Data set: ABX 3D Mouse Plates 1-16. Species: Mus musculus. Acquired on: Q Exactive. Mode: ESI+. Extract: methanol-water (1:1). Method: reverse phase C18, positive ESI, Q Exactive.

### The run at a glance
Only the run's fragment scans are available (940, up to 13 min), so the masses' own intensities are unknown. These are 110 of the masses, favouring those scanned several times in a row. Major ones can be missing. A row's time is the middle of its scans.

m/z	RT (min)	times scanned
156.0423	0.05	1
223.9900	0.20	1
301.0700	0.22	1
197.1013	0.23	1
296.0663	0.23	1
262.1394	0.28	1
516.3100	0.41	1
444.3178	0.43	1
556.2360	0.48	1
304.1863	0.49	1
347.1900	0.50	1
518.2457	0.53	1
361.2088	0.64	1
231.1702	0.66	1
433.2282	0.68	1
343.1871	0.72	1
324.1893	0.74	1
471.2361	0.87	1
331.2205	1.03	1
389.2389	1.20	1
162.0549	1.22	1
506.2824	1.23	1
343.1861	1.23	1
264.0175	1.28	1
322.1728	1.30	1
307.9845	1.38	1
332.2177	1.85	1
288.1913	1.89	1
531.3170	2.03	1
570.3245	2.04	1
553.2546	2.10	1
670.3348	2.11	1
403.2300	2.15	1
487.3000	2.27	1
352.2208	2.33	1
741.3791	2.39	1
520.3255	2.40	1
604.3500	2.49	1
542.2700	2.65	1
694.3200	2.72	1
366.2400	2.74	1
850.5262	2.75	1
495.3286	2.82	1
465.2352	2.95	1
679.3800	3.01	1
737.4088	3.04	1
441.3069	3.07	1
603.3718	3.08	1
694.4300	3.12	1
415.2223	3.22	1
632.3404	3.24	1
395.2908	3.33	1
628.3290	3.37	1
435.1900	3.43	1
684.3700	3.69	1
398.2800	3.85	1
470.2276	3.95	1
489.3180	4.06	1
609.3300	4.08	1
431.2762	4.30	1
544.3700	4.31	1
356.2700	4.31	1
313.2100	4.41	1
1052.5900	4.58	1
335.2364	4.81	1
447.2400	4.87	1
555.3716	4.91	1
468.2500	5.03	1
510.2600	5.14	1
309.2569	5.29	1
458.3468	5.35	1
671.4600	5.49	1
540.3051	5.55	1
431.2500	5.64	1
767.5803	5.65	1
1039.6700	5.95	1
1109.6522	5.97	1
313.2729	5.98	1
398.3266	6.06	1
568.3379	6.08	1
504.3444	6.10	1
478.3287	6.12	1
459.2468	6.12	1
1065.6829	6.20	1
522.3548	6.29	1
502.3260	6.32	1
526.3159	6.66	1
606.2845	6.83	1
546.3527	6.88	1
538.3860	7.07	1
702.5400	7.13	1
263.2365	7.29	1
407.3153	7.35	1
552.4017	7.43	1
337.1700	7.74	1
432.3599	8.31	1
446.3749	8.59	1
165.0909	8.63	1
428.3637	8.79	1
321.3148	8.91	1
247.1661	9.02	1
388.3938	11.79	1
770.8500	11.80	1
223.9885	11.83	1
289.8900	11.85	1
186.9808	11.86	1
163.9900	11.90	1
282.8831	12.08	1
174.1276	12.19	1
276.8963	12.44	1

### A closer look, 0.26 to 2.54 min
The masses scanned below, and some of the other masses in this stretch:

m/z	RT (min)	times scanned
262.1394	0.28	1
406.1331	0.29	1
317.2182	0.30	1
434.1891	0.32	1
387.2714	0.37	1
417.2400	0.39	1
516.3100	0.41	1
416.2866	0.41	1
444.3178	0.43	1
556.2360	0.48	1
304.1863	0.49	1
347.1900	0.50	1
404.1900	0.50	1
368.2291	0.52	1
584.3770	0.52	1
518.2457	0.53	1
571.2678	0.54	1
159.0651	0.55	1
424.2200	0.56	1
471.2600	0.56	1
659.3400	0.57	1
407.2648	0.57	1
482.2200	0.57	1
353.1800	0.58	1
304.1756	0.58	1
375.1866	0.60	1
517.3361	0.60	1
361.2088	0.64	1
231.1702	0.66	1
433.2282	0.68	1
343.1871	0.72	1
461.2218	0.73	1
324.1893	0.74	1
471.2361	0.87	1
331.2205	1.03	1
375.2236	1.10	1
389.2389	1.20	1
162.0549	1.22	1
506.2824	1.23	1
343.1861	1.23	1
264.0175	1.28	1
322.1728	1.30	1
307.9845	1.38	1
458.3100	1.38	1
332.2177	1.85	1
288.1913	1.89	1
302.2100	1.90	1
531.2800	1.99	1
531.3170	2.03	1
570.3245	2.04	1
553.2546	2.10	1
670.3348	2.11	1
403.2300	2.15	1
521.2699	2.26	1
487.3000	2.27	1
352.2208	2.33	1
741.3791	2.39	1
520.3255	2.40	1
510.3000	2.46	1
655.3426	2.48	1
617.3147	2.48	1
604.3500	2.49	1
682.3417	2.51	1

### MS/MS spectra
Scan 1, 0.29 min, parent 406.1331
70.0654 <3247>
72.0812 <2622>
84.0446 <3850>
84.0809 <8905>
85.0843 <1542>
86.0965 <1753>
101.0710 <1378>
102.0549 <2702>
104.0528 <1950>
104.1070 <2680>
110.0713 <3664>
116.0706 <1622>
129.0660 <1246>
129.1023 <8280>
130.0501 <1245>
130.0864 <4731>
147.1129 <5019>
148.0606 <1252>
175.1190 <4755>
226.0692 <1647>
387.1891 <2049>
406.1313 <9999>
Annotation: Losses from the precursor: C6H12O6 to 226.0692. Low-mass fragments fit 147.1129 C6H15N2O2+, 130.0864 C6H12NO2+, 130.0501 C5H8NO3+, 129.1023 C6H13N2O+, 129.0660 C5H9N2O2+, 116.0706 C5H10NO2+, 110.0713 C5H8N3+, 104.1070 C5H14NO+, 102.0549 C4H8NO2+, 101.0710 C4H9N2O+, 86.0965 C5H12N+, 84.0809 C5H10N+, 84.0446 C4H6NO+, 72.0812 C4H10N+, 70.0654 C4H8N+. Possible markers: 110.0713 (histidine immonium), 104.1070 (choline), 86.0965 (leucine or isoleucine immonium). Ranked ion formulas (unconfirmed): C21H20N5O2S+, score 0.25.

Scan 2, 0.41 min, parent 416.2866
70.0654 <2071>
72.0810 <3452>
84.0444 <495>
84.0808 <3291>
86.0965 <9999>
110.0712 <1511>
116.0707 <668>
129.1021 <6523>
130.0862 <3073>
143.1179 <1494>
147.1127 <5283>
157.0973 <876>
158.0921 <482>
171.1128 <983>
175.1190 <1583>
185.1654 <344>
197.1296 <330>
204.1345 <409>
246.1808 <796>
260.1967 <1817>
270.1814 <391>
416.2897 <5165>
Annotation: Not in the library, but it fragments like glutaminylleucyllysine (CC(C)CC(NC(=O)C(N)CCC(N)=O)C(=O)NC(CCCCN)C(=O)O) offset by +28.0313 = +C2H4. Ion C19H38N5O5+, neutral C19H37N5O5. Treat the relationship as a lead only.
Fragment ions:
- 416.2897 C19H38N5O5+ precursor
- 270.1814 C13H24N3O3+
- 260.1967 C12H26N3O3+
- 175.1190 C6H15N4O2+
- 158.0921 C6H12N3O2+
- 157.0973 C7H13N2O2+
- 147.1127 C6H15N2O2+
- 130.0862 C6H12NO2+
- 129.1021 C6H13N2O+
- 116.0707 C5H10NO2+
- 110.0712 C5H8N3+
- 86.0965 C5H12N+
- 84.0808 C5H10N+
- 84.0444 C4H6NO+
- 72.0810 C4H10N+
- 70.0654 C4H8N+

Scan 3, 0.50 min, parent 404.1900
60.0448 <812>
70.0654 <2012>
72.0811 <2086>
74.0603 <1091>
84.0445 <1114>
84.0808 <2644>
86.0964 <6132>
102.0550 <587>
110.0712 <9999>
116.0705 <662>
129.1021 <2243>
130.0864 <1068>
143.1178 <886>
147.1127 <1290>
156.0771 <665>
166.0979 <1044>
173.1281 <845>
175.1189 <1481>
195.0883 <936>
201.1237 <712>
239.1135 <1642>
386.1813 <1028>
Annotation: Losses from the precursor: H2O to 386.1813. Low-mass fragments fit 147.1127 C6H15N2O2+, 130.0864 C6H12NO2+, 116.0705 C5H10NO2+, 110.0712 C5H8N3+, 102.0550 C4H8NO2+, 86.0964 C5H12N+, 84.0808 C5H10N+, 84.0445 C4H6NO+, 74.0603 C3H8NO+, 72.0811 C4H10N+, 70.0654 C4H8N+, 60.0448 C2H6NO+. Possible markers: 110.0712 (histidine immonium), 86.0964 (leucine or isoleucine immonium), 84.0808 (lysine or pipecolate immonium).

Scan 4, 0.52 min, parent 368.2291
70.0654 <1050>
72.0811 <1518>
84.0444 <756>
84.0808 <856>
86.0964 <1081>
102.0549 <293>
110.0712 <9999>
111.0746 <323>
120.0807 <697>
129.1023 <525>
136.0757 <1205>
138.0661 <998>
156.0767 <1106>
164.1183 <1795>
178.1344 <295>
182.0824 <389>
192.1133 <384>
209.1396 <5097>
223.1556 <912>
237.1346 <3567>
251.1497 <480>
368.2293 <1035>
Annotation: Ion C17H30N5O4+, likely [M+H]+ of C17H29N5O4; structure open. Confidence 1.00.
Possible structures for C17H29N5O4 [M+H]+ (probability):
- CCC(C)C(NC(=O)C(NC(=O)C(N)Cc1cnc[nH]1)C(C)C)C(=O)O: 0.17
- CC(C)CC(NC(=O)C(NC(=O)C(N)Cc1cnc[nH]1)C(C)C)C(=O)O: 0.06
- not listed: 0.77
Fragment ions:
- 368.2293 C17H30N5O4+ precursor
- 251.1497 C12H19N4O2+
- 237.1346 C11H17N4O2+
- 223.1556 C11H19N4O+
- 209.1396 C10H17N4O+
- 164.1183 C9H14N3+
- 156.0767 C6H10N3O2+
- 138.0661 C6H8N3O+
- 136.0757 C8H10NO+
- 129.1023 C6H13N2O+
- 120.0807 C8H10N+
- 110.0712 C5H8N3+
- 86.0964 C5H12N+
- 84.0808 C5H10N+
- 84.0444 C4H6NO+
- 72.0811 C4H10N+
- 70.0654 C4H8N+

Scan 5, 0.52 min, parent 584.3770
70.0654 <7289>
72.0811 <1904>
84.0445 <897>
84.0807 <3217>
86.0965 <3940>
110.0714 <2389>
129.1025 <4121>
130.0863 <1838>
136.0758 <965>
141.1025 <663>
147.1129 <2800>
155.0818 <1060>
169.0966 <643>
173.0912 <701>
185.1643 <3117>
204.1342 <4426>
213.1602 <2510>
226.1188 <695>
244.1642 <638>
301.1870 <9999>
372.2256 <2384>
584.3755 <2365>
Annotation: Ion C27H50N7O7+, likely [M+H]+ of C27H49N7O7; structure open. Confidence 0.73. Class: Polypeptides.
Fragment ions:
- 584.3755 C27H50N7O7+ precursor
- 301.1870 C13H25N4O4+
- 226.1188 C10H16N3O3+
- 213.1602 C11H21N2O2+
- 204.1342 C8H18N3O3+
- 185.1643 C10H21N2O+
- 173.0912 C7H13N2O3+
- 169.0966 C8H13N2O2+
- 155.0818 C7H11N2O2+
- 147.1129 C6H15N2O2+
- 141.1025 C7H13N2O+
- 136.0758 C8H10NO+
- 130.0863 C6H12NO2+
- 129.1025 C6H13N2O+
- 110.0714 C5H8N3+
- 86.0965 C5H12N+
- 84.0807 C5H10N+
- 84.0445 C4H6NO+
- 72.0811 C4H10N+
- 70.0654 C4H8N+

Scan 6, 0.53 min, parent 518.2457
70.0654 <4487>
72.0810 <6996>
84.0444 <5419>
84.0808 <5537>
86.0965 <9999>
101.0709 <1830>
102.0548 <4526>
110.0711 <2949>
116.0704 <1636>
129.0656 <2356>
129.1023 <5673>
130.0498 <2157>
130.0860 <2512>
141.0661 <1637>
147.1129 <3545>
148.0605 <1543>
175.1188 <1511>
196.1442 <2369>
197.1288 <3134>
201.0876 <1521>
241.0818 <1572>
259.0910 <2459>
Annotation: Best ion formula, uncertain: C21H36N5O10+. Confidence 0.53.
Fragment ions:
- 241.0818 C10H13N2O5+
- 201.0876 C8H13N2O4+
- 197.1288 C10H17N2O2+
- 196.1442 C10H18N3O+
- 175.1188 C6H15N4O2+
- 148.0605 C5H10NO4+
- 147.1129 C6H15N2O2+
- 141.0661 C6H9N2O2+
- 130.0860 C6H12NO2+
- 130.0498 C5H8NO3+
- 129.1023 C6H13N2O+
- 129.0656 C5H9N2O2+
- 116.0704 C5H10NO2+
- 110.0711 C5H8N3+
- 102.0548 C4H8NO2+
- 101.0709 C4H9N2O+
- 86.0965 C5H12N+
- 84.0808 C5H10N+
- 84.0444 C4H6NO+
- 72.0810 C4H10N+
- 70.0654 C4H8N+

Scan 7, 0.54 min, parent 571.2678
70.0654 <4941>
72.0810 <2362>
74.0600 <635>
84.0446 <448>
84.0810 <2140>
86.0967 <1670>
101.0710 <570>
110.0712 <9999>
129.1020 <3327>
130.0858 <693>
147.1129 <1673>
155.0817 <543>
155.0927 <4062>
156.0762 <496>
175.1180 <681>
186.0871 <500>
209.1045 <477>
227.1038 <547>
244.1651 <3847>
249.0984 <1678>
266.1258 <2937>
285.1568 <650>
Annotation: Likely CSCCC(NC(=O)C(NC(=O)CNC(=O)C(CCC(N)=O)NC(=O)C(N)Cc1cnc[nH]1)C(C)C)C(=O)O or a close isomer (C23H38N8O7S, [M+H]+). Confidence 0.70.
Fragment ions:
- 266.1258 C11H16N5O3+
- 249.0984 C11H13N4O3+
- 244.1651 C11H22N3O3+
- 186.0871 C7H12N3O3+
- 156.0762 C6H10N3O2+
- 155.0927 C6H11N4O+
- 155.0817 C7H11N2O2+
- 147.1129 C6H15N2O2+
- 130.0858 C6H12NO2+
- 129.1020 C6H13N2O+
- 110.0712 C5H8N3+
- 101.0710 C4H9N2O+
- 86.0967 C5H12N+
- 84.0810 C5H10N+
- 84.0446 C4H6NO+
- 74.0600 C3H8NO+
- 72.0810 C4H10N+
- 70.0654 C4H8N+

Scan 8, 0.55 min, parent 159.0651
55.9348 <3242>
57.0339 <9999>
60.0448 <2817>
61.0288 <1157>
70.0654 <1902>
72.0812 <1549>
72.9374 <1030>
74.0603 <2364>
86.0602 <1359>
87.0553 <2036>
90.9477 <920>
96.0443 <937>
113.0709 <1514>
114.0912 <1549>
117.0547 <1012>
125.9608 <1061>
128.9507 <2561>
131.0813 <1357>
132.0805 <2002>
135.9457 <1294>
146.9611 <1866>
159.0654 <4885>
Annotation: Losses from the precursor: C2H2O to 117.0547. Low-mass fragments fit 117.0547 C5H9O3+, 113.0709 C5H9N2O+, 96.0443 C5H6NO+, 87.0553 C3H7N2O+, 86.0602 C4H8NO+, 61.0288 C2H5O2+, 57.0339 C3H5O+.

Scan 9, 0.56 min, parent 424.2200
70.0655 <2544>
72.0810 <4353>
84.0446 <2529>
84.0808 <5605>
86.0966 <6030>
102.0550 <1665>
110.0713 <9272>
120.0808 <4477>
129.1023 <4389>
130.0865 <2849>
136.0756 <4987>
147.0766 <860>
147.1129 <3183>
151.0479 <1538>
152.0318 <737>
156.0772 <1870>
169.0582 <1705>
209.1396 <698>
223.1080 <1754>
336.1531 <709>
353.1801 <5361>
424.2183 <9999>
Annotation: Low-mass fragments fit 147.1129 C6H15N2O2+, 147.0766 C5H11N2O3+, 136.0756 C8H10NO+, 130.0865 C6H12NO2+, 129.1023 C6H13N2O+, 120.0808 C8H10N+, 110.0713 C5H8N3+, 102.0550 C4H8NO2+, 86.0966 C5H12N+, 84.0808 C5H10N+, 84.0446 C4H6NO+, 72.0810 C4H10N+, 70.0655 C4H8N+. Possible markers: 136.0756 (tyrosine immonium), 120.0808 (phenylalanine immonium), 110.0713 (histidine immonium).

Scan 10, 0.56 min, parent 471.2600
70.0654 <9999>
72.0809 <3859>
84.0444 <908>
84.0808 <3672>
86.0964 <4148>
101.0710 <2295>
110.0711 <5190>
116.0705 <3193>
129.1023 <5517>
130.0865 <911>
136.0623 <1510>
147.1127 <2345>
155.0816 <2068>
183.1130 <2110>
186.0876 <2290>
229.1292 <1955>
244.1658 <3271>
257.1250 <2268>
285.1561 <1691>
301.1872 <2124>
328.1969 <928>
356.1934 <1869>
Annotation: Low-mass fragments fit 155.0816 C7H11N2O2+, 147.1127 C6H15N2O2+, 130.0865 C6H12NO2+, 129.1023 C6H13N2O+, 116.0705 C5H10NO2+, 110.0711 C5H8N3+, 101.0710 C4H9N2O+, 86.0964 C5H12N+, 84.0808 C5H10N+, 84.0444 C4H6NO+, 72.0809 C4H10N+, 70.0654 C4H8N+. Possible markers: 110.0711 (histidine immonium), 86.0964 (leucine or isoleucine immonium), 84.0808 (lysine or pipecolate immonium). Ranked ion formulas (unconfirmed): C25H35N4O5+, score 0.13.

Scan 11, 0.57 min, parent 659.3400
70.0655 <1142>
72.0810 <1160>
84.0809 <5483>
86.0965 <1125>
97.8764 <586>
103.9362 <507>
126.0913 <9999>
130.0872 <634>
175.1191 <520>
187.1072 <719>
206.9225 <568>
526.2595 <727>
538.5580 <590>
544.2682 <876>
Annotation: Best ion formula, uncertain: C32H47N6O9+. The call may need more than this one scan. Confidence 0.76.
Fragment ions:
- 187.1072 C8H15N2O3+
- 175.1191 C6H15N4O2+
- 130.0872 C6H12NO2+
- 126.0913 C7H12NO+
- 86.0965 C5H12N+
- 84.0809 C5H10N+
- 72.0810 C4H10N+
- 70.0655 C4H8N+

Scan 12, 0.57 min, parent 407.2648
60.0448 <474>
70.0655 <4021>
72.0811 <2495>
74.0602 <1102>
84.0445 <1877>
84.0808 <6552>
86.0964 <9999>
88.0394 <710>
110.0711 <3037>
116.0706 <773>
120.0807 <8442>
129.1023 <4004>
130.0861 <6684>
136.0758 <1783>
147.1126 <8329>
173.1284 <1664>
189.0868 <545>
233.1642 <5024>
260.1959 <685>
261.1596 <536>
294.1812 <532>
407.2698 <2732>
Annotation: Ion C21H35N4O4+, likely [M+H]+ of C21H34N4O4; structure open. Confidence 1.00. Class: Polypeptides.
Possible structures for C21H34N4O4 [M+H]+ (probability):
- phenylalanylleucyllysine, CC(C)CC(NC(=O)C(N)Cc1ccccc1)C(=O)NC(CCCCN)C(=O)O: 0.19
- FIK, CCC(C)C(NC(=O)C(N)Cc1ccccc1)C(=O)NC(CCCCN)C(=O)O: 0.13
- leucylphenylalanyllysine, CC(C)CC(N)C(=O)NC(Cc1ccccc1)C(=O)NC(CCCCN)C(=O)O: 0.03
- not listed: 0.65
Fragment ions:
- 407.2698 C21H35N4O4+ precursor
- 294.1812 C15H24N3O3+
- 261.1596 C15H21N2O2+
- 260.1959 C12H26N3O3+
- 233.1642 C14H21N2O+
- 189.0868 C7H13N2O4+
- 173.1284 C8H17N2O2+
- 147.1126 C6H15N2O2+
- 136.0758 C8H10NO+
- 130.0861 C6H12NO2+
- 129.1023 C6H13N2O+
- 120.0807 C8H10N+
- 116.0706 C5H10NO2+
- 110.0711 C5H8N3+
- 88.0394 C3H6NO2+
- 86.0964 C5H12N+
- 84.0808 C5H10N+
- 84.0445 C4H6NO+
- 74.0602 C3H8NO+
- 72.0811 C4H10N+
- 70.0655 C4H8N+
- 60.0448 C2H6NO+

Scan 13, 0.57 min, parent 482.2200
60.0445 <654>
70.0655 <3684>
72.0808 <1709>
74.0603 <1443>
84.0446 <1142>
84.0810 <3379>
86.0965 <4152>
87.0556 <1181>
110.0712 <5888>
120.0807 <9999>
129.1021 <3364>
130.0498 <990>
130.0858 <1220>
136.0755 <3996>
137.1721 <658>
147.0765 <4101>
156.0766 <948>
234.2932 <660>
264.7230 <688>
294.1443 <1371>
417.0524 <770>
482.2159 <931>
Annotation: Best ion formula, uncertain: C19H33N5NaO8+. This ion alone may not settle the call. Confidence 0.64.
Fragment ions:
- 294.1443 C14H20N3O4+
- 156.0766 C6H10N3O2+
- 147.0765 C5H11N2O3+
- 136.0755 C8H10NO+
- 130.0858 C6H12NO2+
- 130.0498 C5H8NO3+
- 129.1021 C6H13N2O+
- 120.0807 C8H10N+
- 110.0712 C5H8N3+
- 87.0556 C3H7N2O+
- 86.0965 C5H12N+
- 84.0810 C5H10N+
- 84.0446 C4H6NO+
- 74.0603 C3H8NO+
- 72.0808 C4H10N+
- 70.0655 C4H8N+
- 60.0445 C2H6NO+

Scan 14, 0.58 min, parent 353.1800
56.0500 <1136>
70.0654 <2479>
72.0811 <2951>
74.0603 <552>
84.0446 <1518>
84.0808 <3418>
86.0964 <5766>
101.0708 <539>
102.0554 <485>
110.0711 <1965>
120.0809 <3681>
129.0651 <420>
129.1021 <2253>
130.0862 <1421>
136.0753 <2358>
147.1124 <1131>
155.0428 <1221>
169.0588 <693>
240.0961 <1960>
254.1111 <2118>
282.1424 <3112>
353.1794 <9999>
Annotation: Low-mass fragments fit 147.1124 C6H15N2O2+, 130.0862 C6H12NO2+, 120.0809 C8H10N+, 110.0711 C5H8N3+, 102.0554 C4H8NO2+, 101.0708 C4H9N2O+, 86.0964 C5H12N+, 84.0808 C5H10N+, 84.0446 C4H6NO+, 74.0603 C3H8NO+, 72.0811 C4H10N+, 70.0654 C4H8N+, 56.0500 C3H6N+. Possible markers: 120.0809 (phenylalanine immonium), 110.0711 (histidine immonium), 86.0964 (leucine or isoleucine immonium).

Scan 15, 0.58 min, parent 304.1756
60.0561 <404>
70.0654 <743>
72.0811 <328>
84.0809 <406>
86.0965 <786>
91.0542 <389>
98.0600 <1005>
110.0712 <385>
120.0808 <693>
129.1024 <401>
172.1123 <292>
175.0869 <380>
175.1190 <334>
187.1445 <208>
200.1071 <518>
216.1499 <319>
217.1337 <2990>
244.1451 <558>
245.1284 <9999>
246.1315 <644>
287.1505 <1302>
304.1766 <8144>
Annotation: Likely N=C(N)NCCCC1NC(=O)C(Cc2ccccc2)NC1=O or a close isomer (C15H21N5O2, [M+H]+). Confidence 0.75. Class: Carboxylic acids and derivatives.
Fragment ions:
- 304.1766 C15H22N5O2+ precursor
- 287.1505 C15H19N4O2+ (loss of NH3)
- 245.1284 C14H17N2O2+ (loss of CH5N3)
- 244.1451 C14H18N3O+ (loss of CH4N2O)
- 217.1337 C13H17N2O+ (loss of C2H5N3O)
- 200.1071 C13H14NO+
- 129.1024 C6H13N2O+
- 120.0808 C8H10N+
- 98.0600 C5H8NO+
- 86.0965 C5H12N+
- 84.0809 C5H10N+
- 70.0654 C4H8N+

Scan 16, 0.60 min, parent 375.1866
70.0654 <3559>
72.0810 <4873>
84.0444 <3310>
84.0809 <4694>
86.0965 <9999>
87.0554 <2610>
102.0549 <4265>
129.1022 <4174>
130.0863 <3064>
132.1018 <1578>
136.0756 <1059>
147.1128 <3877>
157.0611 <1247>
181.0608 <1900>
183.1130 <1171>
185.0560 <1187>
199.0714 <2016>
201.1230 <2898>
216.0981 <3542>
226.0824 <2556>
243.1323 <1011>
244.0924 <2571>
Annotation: Tentatively Asn-Glu-Ile, CCC(C)C(NC(=O)C(CCC(=O)O)NC(=O)C(N)CC(N)=O)C(=O)O or a related isomer (C15H26N4O7, [M+H]+). This scan alone may not settle the call. Confidence 0.51.
Fragment ions:
- 244.0924 C9H14N3O5+
- 226.0824 C9H12N3O4+
- 216.0981 C8H14N3O4+
- 201.1230 C9H17N2O3+
- 199.0714 C8H11N2O4+
- 185.0560 C7H9N2O4+
- 183.1130 C9H15N2O2+
- 181.0608 C8H9N2O3+
- 157.0611 C6H9N2O3+
- 147.1128 C6H15N2O2+
- 136.0756 C8H10NO+
- 132.1018 C6H14NO2+
- 130.0863 C6H12NO2+
- 129.1022 C6H13N2O+
- 102.0549 C4H8NO2+
- 87.0554 C3H7N2O+
- 86.0965 C5H12N+
- 84.0809 C5H10N+
- 84.0444 C4H6NO+
- 72.0810 C4H10N+
- 70.0654 C4H8N+

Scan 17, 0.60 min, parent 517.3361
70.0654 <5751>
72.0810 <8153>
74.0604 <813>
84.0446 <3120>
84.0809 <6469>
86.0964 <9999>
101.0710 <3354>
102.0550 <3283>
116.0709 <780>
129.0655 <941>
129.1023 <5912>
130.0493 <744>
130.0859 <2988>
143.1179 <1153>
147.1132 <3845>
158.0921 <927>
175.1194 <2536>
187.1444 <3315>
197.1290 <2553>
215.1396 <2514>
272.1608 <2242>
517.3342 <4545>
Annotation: Best ion formula, uncertain: C23H45N6O7+. Confidence 0.67.
Fragment ions:
- 517.3342 C23H45N6O7+ precursor
- 272.1608 C12H22N3O4+
- 215.1396 C10H19N2O3+
- 197.1290 C10H17N2O2+
- 187.1444 C9H19N2O2+
- 175.1194 C6H15N4O2+
- 158.0921 C6H12N3O2+
- 147.1132 C6H15N2O2+
- 143.1179 C7H15N2O+
- 130.0859 C6H12NO2+
- 130.0493 C5H8NO3+
- 129.1023 C6H13N2O+
- 129.0655 C5H9N2O2+
- 116.0709 C5H10NO2+
- 102.0550 C4H8NO2+
- 101.0710 C4H9N2O+
- 86.0964 C5H12N+
- 84.0809 C5H10N+
- 84.0446 C4H6NO+
- 74.0604 C3H8NO+
- 72.0810 C4H10N+
- 70.0654 C4H8N+

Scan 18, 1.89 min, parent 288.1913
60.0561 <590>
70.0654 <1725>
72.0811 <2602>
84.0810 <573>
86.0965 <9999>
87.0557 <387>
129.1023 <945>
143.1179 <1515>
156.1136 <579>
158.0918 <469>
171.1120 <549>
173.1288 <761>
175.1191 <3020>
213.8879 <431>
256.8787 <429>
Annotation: Best ion formula, uncertain: C13H26N3O4+. Confidence 0.59.
Fragment ions:
- 173.1288 C8H17N2O2+
- 171.1120 C8H15N2O2+
- 158.0918 C6H12N3O2+
- 156.1136 C7H14N3O+
- 143.1179 C7H15N2O+
- 129.1023 C6H13N2O+
- 86.0965 C5H12N+
- 84.0810 C5H10N+
- 72.0811 C4H10N+
- 70.0654 C4H8N+

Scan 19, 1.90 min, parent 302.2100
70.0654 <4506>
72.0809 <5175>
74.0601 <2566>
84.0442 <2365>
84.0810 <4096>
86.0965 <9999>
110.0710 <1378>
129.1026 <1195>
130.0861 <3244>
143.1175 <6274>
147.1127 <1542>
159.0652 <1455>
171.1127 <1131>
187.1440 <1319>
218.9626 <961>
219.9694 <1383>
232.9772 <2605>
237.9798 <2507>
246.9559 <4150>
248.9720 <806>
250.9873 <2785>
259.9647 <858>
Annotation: Low-mass fragments fit 110.0710 C5H8N3+, 86.0965 C5H12N+, 84.0810 C5H10N+, 84.0442 C4H6NO+, 74.0601 C3H8NO+, 72.0809 C4H10N+, 70.0654 C4H8N+. Possible markers: 86.0965 (leucine or isoleucine immonium), 84.0810 (lysine or pipecolate immonium), 84.0442 (glutamate or glutamine fragment).

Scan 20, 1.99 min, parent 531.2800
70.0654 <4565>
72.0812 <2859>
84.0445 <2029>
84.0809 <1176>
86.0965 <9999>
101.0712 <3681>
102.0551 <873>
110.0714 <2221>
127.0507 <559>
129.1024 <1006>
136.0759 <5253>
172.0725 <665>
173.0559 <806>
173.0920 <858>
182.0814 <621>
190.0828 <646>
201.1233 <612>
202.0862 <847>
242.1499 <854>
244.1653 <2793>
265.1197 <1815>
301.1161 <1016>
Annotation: Low-mass fragments fit 173.0920 C7H13N2O3+, 173.0559 C6H9N2O4+, 136.0759 C8H10NO+, 129.1024 C6H13N2O+, 110.0714 C5H8N3+, 102.0551 C4H8NO2+, 101.0712 C4H9N2O+, 86.0965 C5H12N+, 84.0809 C5H10N+, 84.0445 C4H6NO+, 72.0812 C4H10N+, 70.0654 C4H8N+. Possible markers: 136.0759 (tyrosine immonium), 110.0714 (histidine immonium), 86.0965 (leucine or isoleucine immonium).

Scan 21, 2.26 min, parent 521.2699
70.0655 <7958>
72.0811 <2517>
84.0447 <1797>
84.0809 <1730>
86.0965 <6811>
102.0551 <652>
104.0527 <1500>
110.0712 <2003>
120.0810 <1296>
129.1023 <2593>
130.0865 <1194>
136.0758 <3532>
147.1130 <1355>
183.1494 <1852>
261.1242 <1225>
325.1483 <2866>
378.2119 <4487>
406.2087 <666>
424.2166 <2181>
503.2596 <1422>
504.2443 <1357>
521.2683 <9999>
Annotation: Level 4: C23H40N2O11 | [M+H]+.
Fragment ions:
- 521.2683 C23H41N2O11+ precursor
- 504.2443 C23H38NO11+ (loss of NH3)
- 503.2596 C23H39N2O10+ (loss of H2O)
- 424.2166 C18H34NO10+ (loss of C5H7NO)
- 406.2087 C18H32NO9+
- 378.2119 C17H32NO8+
- 325.1483 C13H25O9+
- 261.1242 C14H17N2O3+
- 183.1494 C10H19N2O+
- 147.1130 C6H15N2O2+
- 136.0758 C8H10NO+
- 130.0865 C6H12NO2+
- 129.1023 C6H13N2O+
- 120.0810 C8H10N+
- 102.0551 C4H8NO2+
- 86.0965 C5H12N+
- 84.0809 C5H10N+
- 84.0447 C4H6NO+
- 72.0811 C4H10N+
- 70.0655 C4H8N+

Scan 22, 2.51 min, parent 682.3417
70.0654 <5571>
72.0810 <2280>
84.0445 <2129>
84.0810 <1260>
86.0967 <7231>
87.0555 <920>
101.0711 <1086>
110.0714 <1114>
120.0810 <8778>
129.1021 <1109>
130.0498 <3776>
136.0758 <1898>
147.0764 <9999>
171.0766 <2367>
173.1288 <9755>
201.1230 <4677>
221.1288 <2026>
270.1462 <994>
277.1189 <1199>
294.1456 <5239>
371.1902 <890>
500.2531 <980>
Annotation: Ion C30H48N7O11+, likely [M+H]+ of C30H47N7O11; structure open. Confidence 0.91. Class: Polypeptides.
Fragment ions:
- 221.1288 C12H17N2O2+
- 201.1230 C9H17N2O3+
- 173.1288 C8H17N2O2+
- 171.0766 C7H11N2O3+
- 147.0764 C5H11N2O3+
- 136.0758 C8H10NO+
- 130.0498 C5H8NO3+
- 129.1021 C6H13N2O+
- 120.0810 C8H10N+
- 110.0714 C5H8N3+
- 101.0711 C4H9N2O+
- 87.0555 C3H7N2O+
- 86.0967 C5H12N+
- 84.0810 C5H10N+
- 84.0445 C4H6NO+
- 72.0810 C4H10N+
- 70.0654 C4H8N+

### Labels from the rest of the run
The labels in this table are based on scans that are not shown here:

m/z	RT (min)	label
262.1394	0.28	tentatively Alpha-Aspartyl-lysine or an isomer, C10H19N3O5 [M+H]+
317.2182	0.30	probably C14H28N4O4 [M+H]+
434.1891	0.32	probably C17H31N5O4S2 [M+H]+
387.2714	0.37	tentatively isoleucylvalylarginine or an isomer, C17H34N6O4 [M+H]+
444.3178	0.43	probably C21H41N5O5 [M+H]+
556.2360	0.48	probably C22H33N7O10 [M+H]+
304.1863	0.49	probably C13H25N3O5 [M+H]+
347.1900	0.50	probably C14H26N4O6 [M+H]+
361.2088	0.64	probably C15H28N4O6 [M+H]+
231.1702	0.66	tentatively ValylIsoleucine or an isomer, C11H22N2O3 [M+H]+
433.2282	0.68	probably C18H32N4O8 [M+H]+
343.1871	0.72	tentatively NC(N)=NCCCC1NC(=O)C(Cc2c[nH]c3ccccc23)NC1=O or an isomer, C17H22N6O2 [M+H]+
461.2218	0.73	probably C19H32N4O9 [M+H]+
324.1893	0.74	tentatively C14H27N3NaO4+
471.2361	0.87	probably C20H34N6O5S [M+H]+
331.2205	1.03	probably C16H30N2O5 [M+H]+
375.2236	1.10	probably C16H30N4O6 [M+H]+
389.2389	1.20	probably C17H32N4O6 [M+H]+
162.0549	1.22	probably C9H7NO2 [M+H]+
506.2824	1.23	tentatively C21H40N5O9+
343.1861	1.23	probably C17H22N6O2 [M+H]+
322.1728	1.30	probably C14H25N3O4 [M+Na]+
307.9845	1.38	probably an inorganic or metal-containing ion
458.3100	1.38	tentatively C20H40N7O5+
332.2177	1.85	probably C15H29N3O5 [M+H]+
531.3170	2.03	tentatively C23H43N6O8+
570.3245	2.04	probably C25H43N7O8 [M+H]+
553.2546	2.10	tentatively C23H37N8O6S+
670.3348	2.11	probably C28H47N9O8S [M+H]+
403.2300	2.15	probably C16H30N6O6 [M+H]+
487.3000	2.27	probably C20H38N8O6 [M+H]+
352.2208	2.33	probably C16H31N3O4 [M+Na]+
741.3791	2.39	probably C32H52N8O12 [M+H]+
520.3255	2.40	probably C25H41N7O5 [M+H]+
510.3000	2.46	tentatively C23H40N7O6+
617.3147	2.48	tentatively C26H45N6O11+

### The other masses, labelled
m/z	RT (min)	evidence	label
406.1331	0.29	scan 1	unlabelled
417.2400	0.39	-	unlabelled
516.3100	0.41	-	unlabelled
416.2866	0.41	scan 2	C19H38N5O5+
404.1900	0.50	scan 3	unlabelled
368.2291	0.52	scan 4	probably C17H29N5O4 [M+H]+
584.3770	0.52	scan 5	probably C27H49N7O7 [M+H]+
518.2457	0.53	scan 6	tentatively C21H36N5O10+
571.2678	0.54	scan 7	likely CSCCC(NC(=O)C(NC(=O)CNC(=O)C(CCC(N)=O)NC(=O)C(N)Cc1cnc[nH]1)C(C)C)C(=O)O or an isomer, C23H38N8O7S [M+H]+
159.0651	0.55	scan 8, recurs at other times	unlabelled (perhaps background, or a peak's tail)
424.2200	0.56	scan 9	unlabelled
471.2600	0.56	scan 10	unlabelled
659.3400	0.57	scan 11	tentatively C32H47N6O9+
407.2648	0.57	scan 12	probably C21H34N4O4 [M+H]+
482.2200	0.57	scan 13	tentatively C19H33N5NaO8+
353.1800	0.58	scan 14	unlabelled
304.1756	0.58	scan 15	likely N=C(N)NCCCC1NC(=O)C(Cc2ccccc2)NC1=O or an isomer, C15H21N5O2 [M+H]+
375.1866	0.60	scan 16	tentatively Asn-Glu-Ile or an isomer, C15H26N4O7 [M+H]+
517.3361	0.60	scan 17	tentatively C23H45N6O7+
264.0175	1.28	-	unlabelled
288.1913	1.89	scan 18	tentatively C13H26N3O4+
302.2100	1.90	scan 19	unlabelled
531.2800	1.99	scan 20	unlabelled
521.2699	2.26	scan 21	probably C23H40N2O11 [M+H]+
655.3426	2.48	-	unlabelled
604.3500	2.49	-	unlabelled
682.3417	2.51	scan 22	probably C30H47N7O11 [M+H]+